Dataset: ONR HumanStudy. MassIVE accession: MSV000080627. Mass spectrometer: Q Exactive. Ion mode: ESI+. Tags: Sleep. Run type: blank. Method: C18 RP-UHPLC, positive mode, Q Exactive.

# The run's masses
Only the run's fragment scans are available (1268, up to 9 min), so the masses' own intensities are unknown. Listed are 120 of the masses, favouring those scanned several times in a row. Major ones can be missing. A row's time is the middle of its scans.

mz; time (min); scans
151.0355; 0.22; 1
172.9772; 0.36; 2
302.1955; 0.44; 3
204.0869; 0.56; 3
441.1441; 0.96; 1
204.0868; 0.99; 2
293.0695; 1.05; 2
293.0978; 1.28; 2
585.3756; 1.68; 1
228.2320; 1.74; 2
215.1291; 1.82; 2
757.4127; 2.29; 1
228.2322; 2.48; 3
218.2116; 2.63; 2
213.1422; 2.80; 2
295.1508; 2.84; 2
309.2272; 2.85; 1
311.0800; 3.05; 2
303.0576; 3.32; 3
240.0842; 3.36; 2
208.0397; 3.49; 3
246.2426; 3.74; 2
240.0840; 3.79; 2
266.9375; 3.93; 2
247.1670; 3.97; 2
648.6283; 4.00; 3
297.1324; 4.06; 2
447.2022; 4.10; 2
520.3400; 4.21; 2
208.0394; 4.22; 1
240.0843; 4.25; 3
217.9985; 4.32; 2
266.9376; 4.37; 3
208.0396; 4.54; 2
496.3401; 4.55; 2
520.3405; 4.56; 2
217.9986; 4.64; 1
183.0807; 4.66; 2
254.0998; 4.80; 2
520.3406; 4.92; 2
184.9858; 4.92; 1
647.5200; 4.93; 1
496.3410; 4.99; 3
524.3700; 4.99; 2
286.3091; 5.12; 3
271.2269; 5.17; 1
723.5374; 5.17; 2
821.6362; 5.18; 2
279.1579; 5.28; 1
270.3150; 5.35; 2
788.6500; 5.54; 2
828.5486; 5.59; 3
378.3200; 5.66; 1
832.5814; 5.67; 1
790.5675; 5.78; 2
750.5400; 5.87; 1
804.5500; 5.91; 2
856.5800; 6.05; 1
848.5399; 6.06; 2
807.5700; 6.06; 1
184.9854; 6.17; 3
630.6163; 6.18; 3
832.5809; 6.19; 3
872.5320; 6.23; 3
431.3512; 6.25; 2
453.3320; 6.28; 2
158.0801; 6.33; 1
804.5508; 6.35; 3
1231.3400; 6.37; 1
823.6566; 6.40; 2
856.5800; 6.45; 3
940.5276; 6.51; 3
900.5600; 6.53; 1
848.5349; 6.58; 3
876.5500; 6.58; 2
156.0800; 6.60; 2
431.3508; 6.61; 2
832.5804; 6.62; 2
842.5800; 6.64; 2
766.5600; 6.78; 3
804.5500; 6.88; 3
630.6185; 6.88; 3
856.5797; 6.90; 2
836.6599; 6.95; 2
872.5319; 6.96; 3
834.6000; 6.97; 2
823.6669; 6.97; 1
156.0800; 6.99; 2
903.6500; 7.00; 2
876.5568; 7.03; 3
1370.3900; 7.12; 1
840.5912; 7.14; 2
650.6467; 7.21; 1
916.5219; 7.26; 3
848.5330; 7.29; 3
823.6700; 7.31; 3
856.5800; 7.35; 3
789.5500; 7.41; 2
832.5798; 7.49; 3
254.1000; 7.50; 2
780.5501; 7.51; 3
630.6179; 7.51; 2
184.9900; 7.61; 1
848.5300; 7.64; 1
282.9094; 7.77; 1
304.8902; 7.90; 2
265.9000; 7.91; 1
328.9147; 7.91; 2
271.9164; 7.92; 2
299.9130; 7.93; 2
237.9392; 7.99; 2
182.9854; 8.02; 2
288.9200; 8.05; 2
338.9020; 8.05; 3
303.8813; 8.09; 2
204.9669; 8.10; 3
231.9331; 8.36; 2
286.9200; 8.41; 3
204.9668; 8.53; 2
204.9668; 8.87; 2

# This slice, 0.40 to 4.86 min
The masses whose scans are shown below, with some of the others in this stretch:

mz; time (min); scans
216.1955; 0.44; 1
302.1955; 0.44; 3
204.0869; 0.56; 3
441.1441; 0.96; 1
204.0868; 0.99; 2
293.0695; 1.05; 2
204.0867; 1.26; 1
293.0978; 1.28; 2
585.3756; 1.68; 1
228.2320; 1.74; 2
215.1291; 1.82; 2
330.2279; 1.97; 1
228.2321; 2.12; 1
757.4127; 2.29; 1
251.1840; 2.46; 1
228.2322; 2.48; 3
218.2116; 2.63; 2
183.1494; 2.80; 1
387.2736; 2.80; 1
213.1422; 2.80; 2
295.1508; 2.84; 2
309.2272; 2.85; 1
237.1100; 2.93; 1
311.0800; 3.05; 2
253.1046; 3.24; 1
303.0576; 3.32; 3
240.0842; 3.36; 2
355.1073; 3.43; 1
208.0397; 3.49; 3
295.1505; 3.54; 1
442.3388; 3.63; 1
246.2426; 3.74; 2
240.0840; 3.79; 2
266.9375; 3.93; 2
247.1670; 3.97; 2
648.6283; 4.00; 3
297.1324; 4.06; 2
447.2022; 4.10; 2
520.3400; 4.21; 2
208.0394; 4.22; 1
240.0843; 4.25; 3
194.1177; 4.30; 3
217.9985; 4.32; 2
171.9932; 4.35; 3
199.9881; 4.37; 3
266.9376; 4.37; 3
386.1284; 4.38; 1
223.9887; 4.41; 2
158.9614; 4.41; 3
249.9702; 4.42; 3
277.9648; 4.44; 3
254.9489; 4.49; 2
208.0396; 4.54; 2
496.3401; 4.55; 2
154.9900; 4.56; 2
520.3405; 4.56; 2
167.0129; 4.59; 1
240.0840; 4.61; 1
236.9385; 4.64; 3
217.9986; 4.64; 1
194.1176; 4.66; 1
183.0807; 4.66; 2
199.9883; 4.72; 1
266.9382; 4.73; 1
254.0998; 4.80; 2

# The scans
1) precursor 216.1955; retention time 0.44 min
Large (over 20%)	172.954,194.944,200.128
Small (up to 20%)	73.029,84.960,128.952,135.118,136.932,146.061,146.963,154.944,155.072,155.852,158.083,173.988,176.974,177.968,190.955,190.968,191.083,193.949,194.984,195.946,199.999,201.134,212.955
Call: Tentative composition C12H26NO2+. Much of the strong signal is not assigned to this ion.

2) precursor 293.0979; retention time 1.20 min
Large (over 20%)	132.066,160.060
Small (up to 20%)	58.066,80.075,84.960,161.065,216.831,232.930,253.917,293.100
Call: Likely EDTA, O=C(O)CN(CCN(CC(=O)O)CC(=O)O)CC(=O)O or a close isomer (C10H16N2O8, [M+H]+).
Candidates for C10H16N2O8 [M+H]+, with the chance of each:
EDTA, O=C(O)CN(CCN(CC(=O)O)CC(=O)O)CC(=O)O (44%)
not listed (56%)

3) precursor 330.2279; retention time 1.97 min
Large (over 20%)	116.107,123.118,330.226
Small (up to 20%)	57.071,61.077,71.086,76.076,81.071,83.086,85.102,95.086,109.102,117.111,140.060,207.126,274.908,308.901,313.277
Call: Tentative composition C17H32NO5+.

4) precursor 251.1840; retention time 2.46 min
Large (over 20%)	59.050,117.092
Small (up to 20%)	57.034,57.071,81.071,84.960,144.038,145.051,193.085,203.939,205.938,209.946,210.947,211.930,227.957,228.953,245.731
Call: Ion C12H27O5+, likely [M+H]+ of C12H26O5; structure open. This scan alone may not settle the call.
Candidates for C12H26O5 [M+H]+, with the chance of each:
Tetrapropylene glycol, CC(O)COC(C)COC(C)COC(C)CO (43%)
CC(O)COCC(C)OC(C)COCC(C)O (6%)
1-[2-[2-(2-hydroxypropoxy)propoxy]propoxy]propan-2-ol, CC(O)COCC(C)OCC(C)OCC(C)O (5%)
3-[3-[3-(3-hydroxypropoxy)propoxy]propoxy]propan-1-ol, OCCCOCCCOCCCOCCCO (3%)
not listed (43%)

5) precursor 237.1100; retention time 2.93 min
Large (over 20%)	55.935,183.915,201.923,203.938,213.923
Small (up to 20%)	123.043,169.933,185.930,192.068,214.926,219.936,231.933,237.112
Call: Likely inorganic or metal-containing ion.

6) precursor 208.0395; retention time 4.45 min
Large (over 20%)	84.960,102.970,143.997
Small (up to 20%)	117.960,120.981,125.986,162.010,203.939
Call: Probably not a sample metabolite as such: calcium adduct ion, CaC7H10N3O2+.

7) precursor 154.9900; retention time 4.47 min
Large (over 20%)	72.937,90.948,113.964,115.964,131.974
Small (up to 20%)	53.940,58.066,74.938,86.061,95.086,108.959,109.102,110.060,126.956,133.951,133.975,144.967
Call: Likely inorganic or metal-containing ion.

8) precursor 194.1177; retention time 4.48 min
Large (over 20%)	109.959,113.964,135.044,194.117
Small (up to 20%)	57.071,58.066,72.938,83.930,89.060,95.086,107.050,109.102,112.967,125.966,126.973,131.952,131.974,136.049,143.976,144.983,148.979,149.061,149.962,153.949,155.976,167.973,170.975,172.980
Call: Tentative composition C11H16NO2+.

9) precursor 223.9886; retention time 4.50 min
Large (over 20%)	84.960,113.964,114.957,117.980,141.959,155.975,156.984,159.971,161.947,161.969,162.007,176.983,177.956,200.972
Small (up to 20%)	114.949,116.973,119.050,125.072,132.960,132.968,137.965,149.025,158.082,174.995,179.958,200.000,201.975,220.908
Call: Likely inorganic or metal-containing ion.

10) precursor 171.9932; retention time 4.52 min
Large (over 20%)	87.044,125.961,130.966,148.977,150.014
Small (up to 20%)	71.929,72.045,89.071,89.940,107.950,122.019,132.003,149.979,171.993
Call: Likely inorganic or metal-containing ion.

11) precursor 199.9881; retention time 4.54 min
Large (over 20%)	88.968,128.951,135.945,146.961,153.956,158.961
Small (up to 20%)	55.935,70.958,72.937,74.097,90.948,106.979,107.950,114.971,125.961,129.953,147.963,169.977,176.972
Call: Likely inorganic or metal-containing ion.

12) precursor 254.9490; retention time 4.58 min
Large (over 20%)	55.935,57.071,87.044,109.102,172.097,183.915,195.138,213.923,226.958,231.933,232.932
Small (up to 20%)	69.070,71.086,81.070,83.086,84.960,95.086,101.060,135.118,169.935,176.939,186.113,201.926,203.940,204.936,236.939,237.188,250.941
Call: Likely inorganic or metal-containing ion. This scan alone may not settle the call.

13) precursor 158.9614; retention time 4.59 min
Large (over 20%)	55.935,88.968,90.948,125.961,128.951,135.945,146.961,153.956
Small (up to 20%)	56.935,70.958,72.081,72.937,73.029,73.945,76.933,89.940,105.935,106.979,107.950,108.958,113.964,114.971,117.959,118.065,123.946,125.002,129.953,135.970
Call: Likely salt cluster ion.

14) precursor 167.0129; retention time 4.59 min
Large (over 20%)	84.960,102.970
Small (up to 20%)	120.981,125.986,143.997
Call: Likely inorganic or metal-containing ion.

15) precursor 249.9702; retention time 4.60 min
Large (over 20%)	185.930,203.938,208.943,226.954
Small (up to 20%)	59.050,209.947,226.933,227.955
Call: Likely inorganic or metal-containing ion.

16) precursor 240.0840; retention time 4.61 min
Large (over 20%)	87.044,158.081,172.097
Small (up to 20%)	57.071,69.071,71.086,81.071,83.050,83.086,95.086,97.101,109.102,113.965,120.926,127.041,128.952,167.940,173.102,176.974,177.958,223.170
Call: Ion C11H14NO5+, likely [M+H]+ of C11H13NO5; structure open.

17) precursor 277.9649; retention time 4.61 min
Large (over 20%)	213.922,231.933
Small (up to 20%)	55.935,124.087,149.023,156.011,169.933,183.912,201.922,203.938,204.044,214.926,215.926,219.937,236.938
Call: Likely inorganic or metal-containing ion.

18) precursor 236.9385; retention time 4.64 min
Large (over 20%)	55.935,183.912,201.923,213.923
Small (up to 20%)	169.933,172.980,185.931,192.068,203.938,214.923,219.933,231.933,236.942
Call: Likely inorganic or metal-containing ion.

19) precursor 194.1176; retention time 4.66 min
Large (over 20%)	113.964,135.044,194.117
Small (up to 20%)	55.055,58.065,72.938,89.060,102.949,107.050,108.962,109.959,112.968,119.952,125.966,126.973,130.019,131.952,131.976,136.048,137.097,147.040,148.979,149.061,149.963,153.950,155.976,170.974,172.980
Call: Composition C11H16NO2+; not identified further.

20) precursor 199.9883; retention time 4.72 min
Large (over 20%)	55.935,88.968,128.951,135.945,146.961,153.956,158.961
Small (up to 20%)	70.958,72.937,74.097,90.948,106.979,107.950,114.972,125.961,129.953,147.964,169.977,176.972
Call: Likely inorganic or metal-containing ion.

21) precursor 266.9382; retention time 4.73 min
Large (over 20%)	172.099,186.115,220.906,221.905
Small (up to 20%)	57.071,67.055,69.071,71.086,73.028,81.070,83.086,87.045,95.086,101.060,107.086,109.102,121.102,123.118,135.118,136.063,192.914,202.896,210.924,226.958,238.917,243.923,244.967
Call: Likely inorganic or metal-containing ion. This scan alone may not settle the call.

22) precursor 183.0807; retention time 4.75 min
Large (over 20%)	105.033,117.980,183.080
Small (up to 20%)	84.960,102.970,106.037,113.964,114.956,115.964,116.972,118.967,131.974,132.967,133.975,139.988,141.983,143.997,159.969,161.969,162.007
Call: [M+H]+ of C13H10O, probably Benzophenone, O=C(c1ccccc1)c1ccccc1.
Candidates for C13H10O [M+H]+, with the chance of each:
Benzophenone, O=C(c1ccccc1)c1ccccc1 (76%)
not listed (24%)

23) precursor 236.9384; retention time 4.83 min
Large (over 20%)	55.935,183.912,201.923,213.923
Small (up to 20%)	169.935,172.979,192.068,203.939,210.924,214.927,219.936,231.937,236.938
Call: Likely inorganic or metal-containing ion.

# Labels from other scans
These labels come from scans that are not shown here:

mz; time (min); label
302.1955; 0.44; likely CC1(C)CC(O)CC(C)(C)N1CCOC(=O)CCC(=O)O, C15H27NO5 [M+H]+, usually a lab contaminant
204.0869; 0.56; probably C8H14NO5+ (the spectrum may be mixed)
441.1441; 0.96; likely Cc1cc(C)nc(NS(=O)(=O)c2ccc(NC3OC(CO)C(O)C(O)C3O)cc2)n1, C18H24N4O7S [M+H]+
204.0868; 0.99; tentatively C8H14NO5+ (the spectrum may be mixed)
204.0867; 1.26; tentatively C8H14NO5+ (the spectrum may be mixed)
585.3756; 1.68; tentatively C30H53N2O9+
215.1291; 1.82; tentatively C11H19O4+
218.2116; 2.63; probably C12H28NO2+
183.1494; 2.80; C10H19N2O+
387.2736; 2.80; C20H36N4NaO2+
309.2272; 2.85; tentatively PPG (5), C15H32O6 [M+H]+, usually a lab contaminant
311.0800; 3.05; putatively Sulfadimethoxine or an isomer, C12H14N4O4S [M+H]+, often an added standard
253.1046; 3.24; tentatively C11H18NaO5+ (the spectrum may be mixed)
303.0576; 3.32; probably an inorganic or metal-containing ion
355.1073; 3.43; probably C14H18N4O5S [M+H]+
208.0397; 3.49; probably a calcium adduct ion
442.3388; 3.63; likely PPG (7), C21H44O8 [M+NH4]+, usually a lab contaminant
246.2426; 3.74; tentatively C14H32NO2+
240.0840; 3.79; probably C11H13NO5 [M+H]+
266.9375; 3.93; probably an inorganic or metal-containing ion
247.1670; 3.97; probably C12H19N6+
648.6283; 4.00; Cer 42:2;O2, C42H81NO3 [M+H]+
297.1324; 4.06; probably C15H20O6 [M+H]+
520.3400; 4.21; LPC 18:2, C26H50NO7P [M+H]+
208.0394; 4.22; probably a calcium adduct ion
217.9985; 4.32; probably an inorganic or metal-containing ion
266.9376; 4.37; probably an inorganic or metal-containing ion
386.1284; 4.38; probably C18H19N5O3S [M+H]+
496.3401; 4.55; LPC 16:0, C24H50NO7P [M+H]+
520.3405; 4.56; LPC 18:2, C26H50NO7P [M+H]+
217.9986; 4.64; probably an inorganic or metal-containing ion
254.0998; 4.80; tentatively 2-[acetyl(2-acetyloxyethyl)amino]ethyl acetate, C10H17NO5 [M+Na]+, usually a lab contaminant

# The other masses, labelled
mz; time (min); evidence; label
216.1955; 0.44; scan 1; tentatively C12H26NO2+ (the spectrum may be mixed)
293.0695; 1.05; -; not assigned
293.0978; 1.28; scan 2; likely EDTA or an isomer, C10H16N2O8 [M+H]+, usually a lab contaminant
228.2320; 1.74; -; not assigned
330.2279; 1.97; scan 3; tentatively C17H32NO5+
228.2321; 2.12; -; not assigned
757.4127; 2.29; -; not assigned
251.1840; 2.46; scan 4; probably C12H26O5 [M+H]+
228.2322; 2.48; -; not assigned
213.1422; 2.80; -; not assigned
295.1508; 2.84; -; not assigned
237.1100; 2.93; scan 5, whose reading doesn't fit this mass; not assigned
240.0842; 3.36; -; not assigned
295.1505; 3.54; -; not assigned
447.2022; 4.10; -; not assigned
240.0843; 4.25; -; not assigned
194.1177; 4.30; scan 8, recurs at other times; tentatively C11H16NO2+ (perhaps background, or a peak's tail)
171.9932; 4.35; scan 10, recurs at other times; probably an inorganic or metal-containing ion (perhaps background, or a peak's tail)
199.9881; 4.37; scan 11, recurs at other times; probably an inorganic or metal-containing ion (perhaps background, or a peak's tail)
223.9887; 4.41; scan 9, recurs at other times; probably an inorganic or metal-containing ion (perhaps background, or a peak's tail)
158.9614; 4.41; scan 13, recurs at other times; probably a salt cluster ion (perhaps background, or a peak's tail)
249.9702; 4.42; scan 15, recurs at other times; probably an inorganic or metal-containing ion (perhaps background, or a peak's tail)
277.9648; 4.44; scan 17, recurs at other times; probably an inorganic or metal-containing ion (perhaps background, or a peak's tail)
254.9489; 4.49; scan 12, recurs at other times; probably an inorganic or metal-containing ion (perhaps background, or a peak's tail)
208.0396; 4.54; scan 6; probably a calcium adduct ion
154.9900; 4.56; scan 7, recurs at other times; probably an inorganic or metal-containing ion (perhaps background, or a peak's tail)
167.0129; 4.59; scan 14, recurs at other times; probably an inorganic or metal-containing ion (perhaps background, or a peak's tail)
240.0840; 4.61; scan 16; probably C11H13NO5 [M+H]+
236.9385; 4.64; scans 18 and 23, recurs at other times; probably an inorganic or metal-containing ion (perhaps background, or a peak's tail)
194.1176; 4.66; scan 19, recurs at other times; probably C11H16NO2+ (perhaps background, or a peak's tail)
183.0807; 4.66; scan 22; likely Benzophenone, C13H10O [M+H]+, usually a lab contaminant
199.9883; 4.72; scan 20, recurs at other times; probably an inorganic or metal-containing ion (perhaps background, or a peak's tail)
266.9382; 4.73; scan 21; probably an inorganic or metal-containing ion